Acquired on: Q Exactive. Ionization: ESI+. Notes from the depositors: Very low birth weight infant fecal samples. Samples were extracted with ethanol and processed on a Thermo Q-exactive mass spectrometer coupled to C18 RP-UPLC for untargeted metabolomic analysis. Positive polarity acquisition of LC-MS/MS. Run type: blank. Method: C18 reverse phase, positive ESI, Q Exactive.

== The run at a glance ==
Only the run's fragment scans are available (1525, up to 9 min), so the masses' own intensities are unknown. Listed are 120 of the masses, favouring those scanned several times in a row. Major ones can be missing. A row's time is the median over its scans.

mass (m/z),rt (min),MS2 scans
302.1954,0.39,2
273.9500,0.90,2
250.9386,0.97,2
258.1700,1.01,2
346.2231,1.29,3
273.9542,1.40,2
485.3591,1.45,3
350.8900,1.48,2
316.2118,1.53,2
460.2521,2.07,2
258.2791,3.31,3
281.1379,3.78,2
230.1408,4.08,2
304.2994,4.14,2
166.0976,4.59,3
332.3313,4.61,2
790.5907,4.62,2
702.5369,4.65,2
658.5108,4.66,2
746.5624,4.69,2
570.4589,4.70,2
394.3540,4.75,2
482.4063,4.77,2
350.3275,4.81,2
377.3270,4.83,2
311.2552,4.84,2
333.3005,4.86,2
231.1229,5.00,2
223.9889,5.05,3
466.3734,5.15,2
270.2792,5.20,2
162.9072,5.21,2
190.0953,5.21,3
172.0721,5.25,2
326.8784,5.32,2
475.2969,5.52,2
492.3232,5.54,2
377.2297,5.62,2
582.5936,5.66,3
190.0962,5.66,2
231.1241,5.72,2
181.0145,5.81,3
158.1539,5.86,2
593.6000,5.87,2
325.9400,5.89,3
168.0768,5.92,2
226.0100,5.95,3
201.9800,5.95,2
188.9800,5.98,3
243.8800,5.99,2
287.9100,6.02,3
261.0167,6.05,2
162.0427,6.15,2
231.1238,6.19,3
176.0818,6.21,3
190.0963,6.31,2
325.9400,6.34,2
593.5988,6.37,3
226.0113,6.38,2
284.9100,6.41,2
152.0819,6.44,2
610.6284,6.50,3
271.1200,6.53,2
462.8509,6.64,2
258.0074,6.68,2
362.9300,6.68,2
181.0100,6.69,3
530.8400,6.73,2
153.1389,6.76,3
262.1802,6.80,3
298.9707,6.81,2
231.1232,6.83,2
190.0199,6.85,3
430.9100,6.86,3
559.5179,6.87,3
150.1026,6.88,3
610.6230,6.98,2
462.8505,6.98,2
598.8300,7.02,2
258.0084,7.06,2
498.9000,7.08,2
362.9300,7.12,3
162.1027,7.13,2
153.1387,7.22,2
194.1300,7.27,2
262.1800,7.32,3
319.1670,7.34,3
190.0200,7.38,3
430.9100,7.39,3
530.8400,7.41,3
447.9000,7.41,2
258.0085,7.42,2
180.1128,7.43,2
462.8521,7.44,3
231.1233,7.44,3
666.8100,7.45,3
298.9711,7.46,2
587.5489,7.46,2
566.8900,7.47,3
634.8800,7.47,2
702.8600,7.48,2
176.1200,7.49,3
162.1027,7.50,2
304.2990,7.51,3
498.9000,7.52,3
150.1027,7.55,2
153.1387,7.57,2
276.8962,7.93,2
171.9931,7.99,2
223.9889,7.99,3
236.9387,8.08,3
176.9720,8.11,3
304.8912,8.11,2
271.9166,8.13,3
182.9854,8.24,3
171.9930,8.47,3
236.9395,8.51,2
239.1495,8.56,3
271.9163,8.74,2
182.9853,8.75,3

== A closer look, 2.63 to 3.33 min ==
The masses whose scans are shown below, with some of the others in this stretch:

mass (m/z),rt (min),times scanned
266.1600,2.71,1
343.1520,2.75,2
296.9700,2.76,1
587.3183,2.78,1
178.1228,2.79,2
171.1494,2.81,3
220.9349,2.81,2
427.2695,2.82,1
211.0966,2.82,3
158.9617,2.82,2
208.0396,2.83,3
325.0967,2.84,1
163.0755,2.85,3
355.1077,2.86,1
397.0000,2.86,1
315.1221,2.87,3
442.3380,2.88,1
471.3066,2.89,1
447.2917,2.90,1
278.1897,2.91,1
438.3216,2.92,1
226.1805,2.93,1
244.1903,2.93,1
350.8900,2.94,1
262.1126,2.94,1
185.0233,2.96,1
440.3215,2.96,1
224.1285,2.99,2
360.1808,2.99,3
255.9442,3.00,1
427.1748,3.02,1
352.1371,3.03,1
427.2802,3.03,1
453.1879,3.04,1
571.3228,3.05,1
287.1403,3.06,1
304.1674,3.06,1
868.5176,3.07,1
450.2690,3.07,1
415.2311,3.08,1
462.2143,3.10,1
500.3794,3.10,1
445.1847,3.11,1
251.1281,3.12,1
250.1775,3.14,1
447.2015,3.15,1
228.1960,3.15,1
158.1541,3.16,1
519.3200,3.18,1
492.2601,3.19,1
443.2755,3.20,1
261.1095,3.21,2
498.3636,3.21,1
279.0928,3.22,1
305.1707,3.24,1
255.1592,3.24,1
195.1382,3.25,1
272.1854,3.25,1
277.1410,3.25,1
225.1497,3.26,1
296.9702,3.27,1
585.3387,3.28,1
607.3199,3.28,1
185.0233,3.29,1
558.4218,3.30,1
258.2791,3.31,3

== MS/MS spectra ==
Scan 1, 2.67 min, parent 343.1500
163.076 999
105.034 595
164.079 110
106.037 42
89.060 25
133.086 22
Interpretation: Tentative formulas, best first: C15H23N2O7+ 0.32. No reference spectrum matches.

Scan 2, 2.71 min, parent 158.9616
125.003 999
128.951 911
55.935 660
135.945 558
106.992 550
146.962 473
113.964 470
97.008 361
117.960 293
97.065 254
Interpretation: Likely salt cluster ion. Estimated probability 0.80.

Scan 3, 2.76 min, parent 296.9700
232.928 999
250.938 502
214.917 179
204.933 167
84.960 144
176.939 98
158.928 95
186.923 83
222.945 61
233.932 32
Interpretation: Likely inorganic or metal-containing ion. Estimated probability 0.80.

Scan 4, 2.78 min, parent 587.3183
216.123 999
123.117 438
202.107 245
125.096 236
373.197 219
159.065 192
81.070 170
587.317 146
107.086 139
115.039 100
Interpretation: Low-mass fragments fit 123.117 C9H15+, 115.039 C5H7O3+, 107.086 C8H11+, 81.070 C6H9+. No confident formula. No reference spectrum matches.

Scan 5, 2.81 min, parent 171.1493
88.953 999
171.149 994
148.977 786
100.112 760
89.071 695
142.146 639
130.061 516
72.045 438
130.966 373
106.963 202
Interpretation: Likely formula C9H18N2O ([M+H]+, ion C9H19N2O+).

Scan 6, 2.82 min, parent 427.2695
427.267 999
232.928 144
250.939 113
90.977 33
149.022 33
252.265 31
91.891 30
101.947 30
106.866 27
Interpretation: Ion formula probably C21H40NaO7+. This ion alone may not settle the call.

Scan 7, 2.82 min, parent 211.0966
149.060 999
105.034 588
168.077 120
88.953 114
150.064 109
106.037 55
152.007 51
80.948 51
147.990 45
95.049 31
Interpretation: [M+H]+ of C11H14O4; best candidate, uncertain: 2-(2-Hydroxyethoxy)ethyl benzoate, O=C(OCCOCCO)c1ccccc1. Estimated probability 0.57. Class: Benzene and substituted derivatives.
Assigned peaks: 105.034 C7H5O+ (C4H10O3 lost) | 149.060 C9H9O2+ (C2H6O2 lost)
Possible structures for C11H14O4 [M+H]+ (probability): 57% 2-(2-Hydroxyethoxy)ethyl benzoate, O=C(OCCOCCO)c1ccccc1 | 43% not listed

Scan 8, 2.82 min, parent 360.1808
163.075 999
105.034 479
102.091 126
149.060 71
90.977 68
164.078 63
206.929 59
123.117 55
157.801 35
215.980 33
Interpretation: [M+NH4]+ of C20H22O5; best candidate, uncertain: Di(propylene glycol) dibenzoate, CC(COCC(C)OC(=O)c1ccccc1)OC(=O)c1ccccc1. Estimated probability 0.61. Class: Benzene and substituted derivatives.
Assigned peaks: 105.034 C7H5O+ | 123.117 C9H15+ | 149.060 C9H9O2+ | 163.075 C10H11O2+ (C10H15NO3 lost)
Possible structures for C20H22O5 [M+NH4]+ (probability): 61% Di(propylene glycol) dibenzoate, CC(COCC(C)OC(=O)c1ccccc1)OC(=O)c1ccccc1 | 14% 2-(2-benzoyloxypropoxy)propyl benzoate, CC(COC(=O)c1ccccc1)OCC(C)OC(=O)c1ccccc1 | 6% 2-(1-benzoyloxypropan-2-yloxy)propyl benzoate, CC(COC(=O)c1ccccc1)OC(C)COC(=O)c1ccccc1 | 4% 3-(3-benzoyloxypropoxy)propyl benzoate, O=C(OCCCOCCCOC(=O)c1ccccc1)c1ccccc1 | 15% not listed

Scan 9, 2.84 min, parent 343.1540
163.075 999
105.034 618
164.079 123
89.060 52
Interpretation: [M+H]+ of C20H22O5; best candidate, uncertain: Di(propylene glycol) dibenzoate, CC(COCC(C)OC(=O)c1ccccc1)OC(=O)c1ccccc1. Estimated probability 0.61.
Assigned peaks: 105.034 C7H5O+ | 163.075 C10H11O2+ (C10H12O3 lost)
Possible structures for C20H22O5 [M+H]+ (probability): 61% Di(propylene glycol) dibenzoate, CC(COCC(C)OC(=O)c1ccccc1)OC(=O)c1ccccc1 | 11% 2-(2-benzoyloxypropoxy)propyl benzoate, CC(COC(=O)c1ccccc1)OCC(C)OC(=O)c1ccccc1 | 10% 3-(3-benzoyloxypropoxy)propyl benzoate, O=C(OCCCOCCCOC(=O)c1ccccc1)c1ccccc1 | 9% 2-(1-benzoyloxypropan-2-yloxy)propyl benzoate, CC(COC(=O)c1ccccc1)OC(C)COC(=O)c1ccccc1 | 9% not listed

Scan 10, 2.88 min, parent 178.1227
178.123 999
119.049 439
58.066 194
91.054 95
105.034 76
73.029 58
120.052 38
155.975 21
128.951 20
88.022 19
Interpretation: Likely formula C11H16NO ([M]+, ion C11H16NO+). Estimated probability 0.84.
Assigned peaks: 58.066 C3H8N+ (C8H8O lost) | 91.054 C7H7+ (C4H9NO lost) | 105.034 C7H5O+ (C4H11N lost) | 119.049 C8H7O+ (C3H9N lost) | 178.123 C11H16NO+ precursor
Possible structures for C11H16NO [M]+ (probability): 52% trimethyl(phenacyl)azanium, C[N+](C)(C)CC(=O)c1ccccc1 | 48% not listed

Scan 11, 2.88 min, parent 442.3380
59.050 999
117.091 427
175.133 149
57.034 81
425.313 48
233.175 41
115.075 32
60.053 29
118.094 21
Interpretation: Likely PPG (7), CC(O)COC(C)COC(C)COC(C)COC(C)COC(C)COC(C)CO (C21H44O8, [M+NH4]+). Estimated probability 0.86.
Assigned peaks: 57.034 C3H5O+ | 59.050 C3H7O+ | 117.091 C6H13O2+ | 175.133 C9H19O3+ | 233.175 C12H25O4+ | 425.313 C21H45O8+ (NH3 lost)
Possible structures for C21H44O8 [M+NH4]+ (probability): 86% PPG (7), CC(O)COC(C)COC(C)COC(C)COC(C)COC(C)COC(C)CO | 3% CC(O)COCC(C)OCC(C)OCC(C)OCC(C)OCC(C)OCC(C)O | 11% not listed

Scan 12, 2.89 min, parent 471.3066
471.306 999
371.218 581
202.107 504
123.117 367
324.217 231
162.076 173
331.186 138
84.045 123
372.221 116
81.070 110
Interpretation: Ion formula probably C24H43N2O7+. Estimated probability 0.78.
Assigned peaks: 81.070 C6H9+ | 84.045 C4H6NO+ | 123.117 C9H15+ | 162.076 C6H12NO4+ | 202.107 C9H16NO4+ | 324.217 C18H30NO4+ (C6H13NO3 lost) | 331.186 C15H27N2O6+ (C9H16O lost) | 371.218 C18H31N2O6+ (C6H12O lost) | 471.306 C24H43N2O7+ precursor

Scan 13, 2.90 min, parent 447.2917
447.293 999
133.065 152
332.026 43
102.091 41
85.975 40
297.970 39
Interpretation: Elutes with scan 11, and together they fit one molecule, C21H44O8, as [M+NH4]+ there and [M+Na]+ here. So this ion is probably C21H44NaO8+.

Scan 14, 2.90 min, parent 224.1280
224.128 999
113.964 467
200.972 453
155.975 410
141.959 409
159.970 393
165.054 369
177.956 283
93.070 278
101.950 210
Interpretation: Ion formula C12H18NO3+; adduct and structure open. This scan alone may not settle the call. Some main peaks are unassigned, so the spectrum may be mixed.

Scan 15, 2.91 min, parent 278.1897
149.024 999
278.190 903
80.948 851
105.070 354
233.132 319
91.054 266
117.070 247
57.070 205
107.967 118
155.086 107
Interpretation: Ion formula C20H24N+; adduct and structure open.

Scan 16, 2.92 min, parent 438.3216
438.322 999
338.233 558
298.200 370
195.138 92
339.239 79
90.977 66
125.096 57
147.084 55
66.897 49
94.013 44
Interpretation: Tentative formulas, best first: C25H44NO5+ 0.82. If C25H44NO5+: fragment formulas: 338.233 C19H32NO4+, 298.200 C16H28NO4+, 195.138 C12H19O2+, 125.096 C8H13O+, 94.013 CH4NO4+. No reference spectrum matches.

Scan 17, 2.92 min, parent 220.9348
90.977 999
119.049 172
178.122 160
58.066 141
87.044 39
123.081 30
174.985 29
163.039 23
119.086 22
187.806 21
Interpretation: Likely inorganic or metal-containing ion. This scan alone may not settle the call. Estimated probability 0.78.

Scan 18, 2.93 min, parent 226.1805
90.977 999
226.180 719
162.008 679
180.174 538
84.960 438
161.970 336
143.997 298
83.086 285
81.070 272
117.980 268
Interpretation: Ion formula probably C13H24NO2+. This scan alone may not settle the call.

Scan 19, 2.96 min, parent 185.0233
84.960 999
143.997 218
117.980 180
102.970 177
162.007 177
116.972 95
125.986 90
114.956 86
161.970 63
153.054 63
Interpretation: Likely inorganic or metal-containing ion. Estimated probability 0.80.

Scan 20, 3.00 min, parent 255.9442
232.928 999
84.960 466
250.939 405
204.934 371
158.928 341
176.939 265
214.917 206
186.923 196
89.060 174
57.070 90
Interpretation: Likely inorganic or metal-containing ion. Estimated probability 0.80.

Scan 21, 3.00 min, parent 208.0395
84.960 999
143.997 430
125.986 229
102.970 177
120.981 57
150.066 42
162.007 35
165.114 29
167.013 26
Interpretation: Likely calcium adduct ion: CaC7H10N3O2+. Estimated probability 0.80.

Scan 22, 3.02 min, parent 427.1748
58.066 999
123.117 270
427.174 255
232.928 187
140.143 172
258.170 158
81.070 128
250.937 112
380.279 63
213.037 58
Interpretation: Ion formula probably C24H27O7+. This ion alone may not settle the call. Some main peaks are unassigned, so the spectrum may be mixed.

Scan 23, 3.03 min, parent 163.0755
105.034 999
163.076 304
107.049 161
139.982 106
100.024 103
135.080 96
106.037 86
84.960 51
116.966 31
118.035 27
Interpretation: Ion formula C10H11O2+; adduct and structure open. This scan alone may not settle the call. Estimated probability 0.98.
Assigned peaks: 105.034 C7H5O+ (C3H6O lost) | 107.049 C7H7O+ (C3H4O lost) | 135.080 C9H11O+ (CO lost) | 163.076 C10H11O2+ precursor
Possible structures for C10H10O2 [M+H]+ (probability): 43% Allyl benzoate, C=CCOC(=O)c1ccccc1 | 16% Benzoylacetone, CC(=O)CC(=O)c1ccccc1 | 41% not listed

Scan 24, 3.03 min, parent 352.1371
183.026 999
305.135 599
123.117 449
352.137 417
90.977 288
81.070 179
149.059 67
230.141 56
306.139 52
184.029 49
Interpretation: Low-mass fragments fit 123.117 C9H15+, 81.070 C6H9+. Tentative formulas, best first: C15H23NNaO7+ 0.19. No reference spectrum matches.

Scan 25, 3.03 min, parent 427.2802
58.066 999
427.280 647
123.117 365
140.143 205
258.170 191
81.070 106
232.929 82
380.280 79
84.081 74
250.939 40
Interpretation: Likely formula C22H38N2O6 ([M+H]+, ion C22H39N2O6+). Estimated probability 0.76.
Assigned peaks: 58.066 C3H8N+ | 81.070 C6H9+ | 84.081 C5H10N+ | 123.117 C9H15+ | 140.143 C9H18N+ | 258.170 C13H24NO4+ (C9H15NO2 lost) | 427.280 C22H39N2O6+ precursor

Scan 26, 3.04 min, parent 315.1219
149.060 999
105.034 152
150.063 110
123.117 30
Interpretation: Likely Diethylene glycol dibenzoate, O=C(OCCOCCOC(=O)c1ccccc1)c1ccccc1 (C18H18O5, [M+H]+). Estimated probability 0.84.
Assigned peaks: 105.034 C7H5O+ benzoyl | 149.060 C9H9O2+ (piece *CCOC(=O)c1ccccc1)
Possible structures for C18H18O5 [M+H]+ (probability): 84% Diethylene glycol dibenzoate, O=C(OCCOCCOC(=O)c1ccccc1)c1ccccc1 | 16% not listed

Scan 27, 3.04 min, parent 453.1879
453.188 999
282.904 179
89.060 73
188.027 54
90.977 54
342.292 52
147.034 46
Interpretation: Ion formula probably C21H34KO8+. This ion alone may not settle the call.

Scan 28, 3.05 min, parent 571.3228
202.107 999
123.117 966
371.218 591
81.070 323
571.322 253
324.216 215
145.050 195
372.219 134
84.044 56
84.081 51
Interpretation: Low-mass fragments fit 123.117 C9H15+, 84.081 C5H10N+, 84.044 C4H6NO+, 81.070 C6H9+. No confident formula. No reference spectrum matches.

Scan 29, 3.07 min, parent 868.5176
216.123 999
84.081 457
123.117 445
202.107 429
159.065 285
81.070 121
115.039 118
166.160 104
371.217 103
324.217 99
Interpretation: Low-mass fragments fit 166.160 C11H20N+, 123.117 C9H15+, 115.039 C5H7O3+, 84.081 C5H10N+, 81.070 C6H9+. Often a marker: 84.081 (lysine or pipecolate immonium); isomers are possible. No confident formula. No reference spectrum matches.

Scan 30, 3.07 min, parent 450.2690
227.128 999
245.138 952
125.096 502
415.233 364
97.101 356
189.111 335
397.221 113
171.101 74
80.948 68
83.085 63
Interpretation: Ion formula probably C21H40NO9+.
Assigned peaks: 83.085 C6H11+ | 97.101 C7H13+ | 125.096 C8H13O+ | 171.101 C9H15O3+ | 189.111 C9H17O4+ | 227.128 C12H19O4+ | 245.138 C12H21O5+ | 397.221 C21H33O7+ (2 H2O + NH3 lost) | 415.233 C21H35O8+ (H2O + NH3 lost)

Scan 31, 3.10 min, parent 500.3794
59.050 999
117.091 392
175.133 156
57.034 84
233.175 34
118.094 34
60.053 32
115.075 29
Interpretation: Likely PPG (8), CC(O)COC(C)COC(C)COC(C)COC(C)COC(C)COC(C)COC(C)CO (C24H50O9, [M+NH4]+). Estimated probability 0.72. Class: Organooxygen compounds.
Assigned peaks: 57.034 C3H5O+ | 59.050 C3H7O+ | 117.091 C6H13O2+ | 175.133 C9H19O3+
Possible structures for C24H50O9 [M+NH4]+ (probability): 72% PPG (8), CC(O)COC(C)COC(C)COC(C)COC(C)COC(C)COC(C)COC(C)CO | 6% CC(O)COC(C)COC(C)COC(C)COCC(C)OCC(C)OCC(C)OCC(C)O | 22% not listed

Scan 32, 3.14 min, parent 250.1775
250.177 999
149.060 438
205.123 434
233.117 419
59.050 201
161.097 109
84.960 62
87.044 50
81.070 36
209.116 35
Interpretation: Ion formula C13H25NNaO2+; adduct and structure open. This ion alone may not settle the call. Some main peaks are unassigned, so the spectrum may be mixed.

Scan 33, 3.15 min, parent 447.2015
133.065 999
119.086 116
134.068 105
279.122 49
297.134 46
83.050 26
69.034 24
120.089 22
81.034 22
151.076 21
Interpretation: Likely formula C24H30O8 ([M+H]+, ion C24H31O8+). Estimated probability 0.89.
Assigned peaks: 119.086 C9H11+ | 133.065 C9H9O+ | 279.122 C15H19O5+ (C9H12O3 lost) | 297.134 C15H21O6+ (C9H10O2 lost)

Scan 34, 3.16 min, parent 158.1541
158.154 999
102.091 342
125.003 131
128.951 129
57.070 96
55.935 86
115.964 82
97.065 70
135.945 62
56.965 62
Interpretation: Likely formula C9H19NO ([M+H]+, ion C9H20NO+).

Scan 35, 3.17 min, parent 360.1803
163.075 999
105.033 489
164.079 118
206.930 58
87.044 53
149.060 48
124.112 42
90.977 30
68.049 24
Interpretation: [M+NH4]+ of C20H22O5; best candidate, uncertain: Di(propylene glycol) dibenzoate, CC(COCC(C)OC(=O)c1ccccc1)OC(=O)c1ccccc1. Estimated probability 0.62.
Assigned peaks: 87.044 C4H7O2+ | 105.033 C7H5O+ | 149.060 C9H9O2+ | 163.075 C10H11O2+ (C10H15NO3 lost)
Possible structures for C20H22O5 [M+NH4]+ (probability): 62% Di(propylene glycol) dibenzoate, CC(COCC(C)OC(=O)c1ccccc1)OC(=O)c1ccccc1 | 14% 2-(2-benzoyloxypropoxy)propyl benzoate, CC(COC(=O)c1ccccc1)OCC(C)OC(=O)c1ccccc1 | 6% 2-(1-benzoyloxypropan-2-yloxy)propyl benzoate, CC(COC(=O)c1ccccc1)OC(C)COC(=O)c1ccccc1 | 4% 3-(3-benzoyloxypropoxy)propyl benzoate, O=C(OCCCOCCCOC(=O)c1ccccc1)c1ccccc1 | 14% not listed

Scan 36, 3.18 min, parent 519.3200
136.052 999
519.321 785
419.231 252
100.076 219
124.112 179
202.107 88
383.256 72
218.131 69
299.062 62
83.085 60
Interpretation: Low-mass fragments fit 124.112 C8H14N+, 83.085 C6H11+. Tentative formulas, best first: C25H48N2O7P+ 0.16. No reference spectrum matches.

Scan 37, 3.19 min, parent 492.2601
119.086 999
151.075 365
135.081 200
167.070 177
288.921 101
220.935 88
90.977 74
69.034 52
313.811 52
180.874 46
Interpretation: Low-mass fragments fit 119.086 C9H11+. Tentative formulas, best first: C26H38NO8+ 0.32. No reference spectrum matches.

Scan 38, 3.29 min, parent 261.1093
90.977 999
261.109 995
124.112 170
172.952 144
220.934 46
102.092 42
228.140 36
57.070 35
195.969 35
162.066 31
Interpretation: Ion formula C13H18NaO4+; adduct and structure open. This ion alone may not settle the call. Some main peaks are unassigned, so the spectrum may be mixed.

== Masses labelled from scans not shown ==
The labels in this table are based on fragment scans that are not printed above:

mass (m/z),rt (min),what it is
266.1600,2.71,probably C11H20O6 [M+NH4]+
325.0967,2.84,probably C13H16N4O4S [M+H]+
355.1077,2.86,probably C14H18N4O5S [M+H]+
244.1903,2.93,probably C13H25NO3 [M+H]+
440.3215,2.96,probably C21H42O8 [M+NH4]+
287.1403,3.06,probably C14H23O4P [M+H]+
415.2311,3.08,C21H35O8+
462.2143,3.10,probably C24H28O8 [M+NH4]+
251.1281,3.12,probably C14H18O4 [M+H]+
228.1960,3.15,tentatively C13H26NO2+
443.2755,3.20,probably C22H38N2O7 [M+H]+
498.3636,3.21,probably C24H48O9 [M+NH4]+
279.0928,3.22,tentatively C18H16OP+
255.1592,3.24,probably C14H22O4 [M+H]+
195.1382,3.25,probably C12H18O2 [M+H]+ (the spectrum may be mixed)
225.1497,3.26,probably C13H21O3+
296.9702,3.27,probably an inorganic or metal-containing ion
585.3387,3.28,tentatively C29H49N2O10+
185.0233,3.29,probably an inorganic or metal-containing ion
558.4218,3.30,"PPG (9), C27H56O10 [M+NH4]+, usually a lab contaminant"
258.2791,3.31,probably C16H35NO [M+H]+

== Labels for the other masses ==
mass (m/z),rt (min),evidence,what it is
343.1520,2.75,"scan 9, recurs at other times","tentatively Di(propylene glycol) dibenzoate, C20H22O5 [M+H]+, usually a lab contaminant (perhaps background, or a peak's tail)"
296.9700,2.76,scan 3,probably an inorganic or metal-containing ion
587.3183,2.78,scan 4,not assigned
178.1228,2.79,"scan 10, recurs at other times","probably C11H16NO [M]+ (perhaps background, or a peak's tail)"
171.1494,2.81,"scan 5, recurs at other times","probably C9H18N2O [M+H]+ (perhaps background, or a peak's tail)"
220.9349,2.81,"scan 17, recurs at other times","probably an inorganic or metal-containing ion (perhaps background, or a peak's tail)"
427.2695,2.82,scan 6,tentatively C21H40NaO7+
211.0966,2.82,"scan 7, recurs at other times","tentatively 2-(2-Hydroxyethoxy)ethyl benzoate, C11H14O4 [M+H]+, usually a lab contaminant (perhaps background, or a peak's tail)"
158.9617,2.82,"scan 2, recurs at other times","probably a salt cluster ion (perhaps background, or a peak's tail)"
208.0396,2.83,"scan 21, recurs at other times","probably a calcium adduct ion (perhaps background, or a peak's tail)"
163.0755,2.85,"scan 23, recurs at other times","probably C10H11O2+ (perhaps background, or a peak's tail)"
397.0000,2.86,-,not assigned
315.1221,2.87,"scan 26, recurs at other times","likely Diethylene glycol dibenzoate, C18H18O5 [M+H]+, usually a lab contaminant (perhaps background, or a peak's tail)"
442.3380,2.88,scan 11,"likely PPG (7), C21H44O8 [M+NH4]+, usually a lab contaminant"
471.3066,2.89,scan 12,tentatively C24H43N2O7+
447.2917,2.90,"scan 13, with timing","probably [M+Na]+ of the molecule that gives 442.3380 (likely PPG (7)), usually a lab contaminant"
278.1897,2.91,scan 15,probably C20H24N+
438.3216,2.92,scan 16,not assigned
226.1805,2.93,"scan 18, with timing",probably [M+H-H2O]+ of the molecule that gives 244.1903 (C13H25NO3)
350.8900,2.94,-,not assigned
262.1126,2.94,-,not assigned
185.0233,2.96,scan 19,probably an inorganic or metal-containing ion
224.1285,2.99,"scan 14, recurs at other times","probably C12H18NO3+ (the spectrum may be mixed) (perhaps background, or a peak's tail)"
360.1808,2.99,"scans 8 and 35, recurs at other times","tentatively Di(propylene glycol) dibenzoate, C20H22O5 [M+NH4]+, usually a lab contaminant (perhaps background, or a peak's tail)"
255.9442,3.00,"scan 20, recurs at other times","probably an inorganic or metal-containing ion (perhaps background, or a peak's tail)"
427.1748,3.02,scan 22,tentatively C24H27O7+ (the spectrum may be mixed)
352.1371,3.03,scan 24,not assigned
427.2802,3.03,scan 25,probably C22H38N2O6 [M+H]+
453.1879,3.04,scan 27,tentatively C21H34KO8+
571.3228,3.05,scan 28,not assigned
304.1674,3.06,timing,probably [M+NH4]+ of the molecule that gives 287.1403 (C14H23O4P)
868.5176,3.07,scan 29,not assigned
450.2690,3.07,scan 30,tentatively C21H40NO9+
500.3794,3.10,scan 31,"likely PPG (8), C24H50O9 [M+NH4]+, usually a lab contaminant"
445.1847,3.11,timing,probably [M+H]+ of the molecule that gives 462.2143 (C24H28O8)
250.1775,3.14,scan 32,probably C13H25NNaO2+ (the spectrum may be mixed)
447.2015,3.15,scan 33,probably C24H30O8 [M+H]+
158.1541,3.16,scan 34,probably C9H19NO [M+H]+
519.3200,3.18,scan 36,not assigned
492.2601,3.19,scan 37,not assigned
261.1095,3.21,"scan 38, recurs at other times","probably C13H18NaO4+ (the spectrum may be mixed) (perhaps background, or a peak's tail)"
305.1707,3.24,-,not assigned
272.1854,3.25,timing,probably [M+NH4]+ of the molecule that gives 255.1592 (C14H22O4)
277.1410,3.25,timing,probably [M+Na]+ of the molecule that gives 255.1592 (C14H22O4)
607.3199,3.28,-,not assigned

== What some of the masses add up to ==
- At 2.88 min, 2 masses probably come from one molecule, likely PPG (7) (C21H44O8), usually a lab contaminant: 442.3380 [M+NH4]+ and 447.2917 [M+Na]+.
- At 2.93 min, 2 masses probably come from one molecule, C13H25NO3: 244.1903 [M+H]+ and 226.1805 [M+H-H2O]+.
- At 3.06 min, 2 masses probably come from one molecule, C14H23O4P: 287.1403 [M+H]+ and 304.1674 [M+NH4]+.
- At 3.10 min, 2 masses probably come from one molecule, C24H28O8: 462.2143 [M+NH4]+ and 445.1847 [M+H]+.
- At 3.24 min, 3 masses probably come from one molecule, C14H22O4: 255.1592 [M+H]+, 277.1410 [M+Na]+ and 272.1854 [M+NH4]+.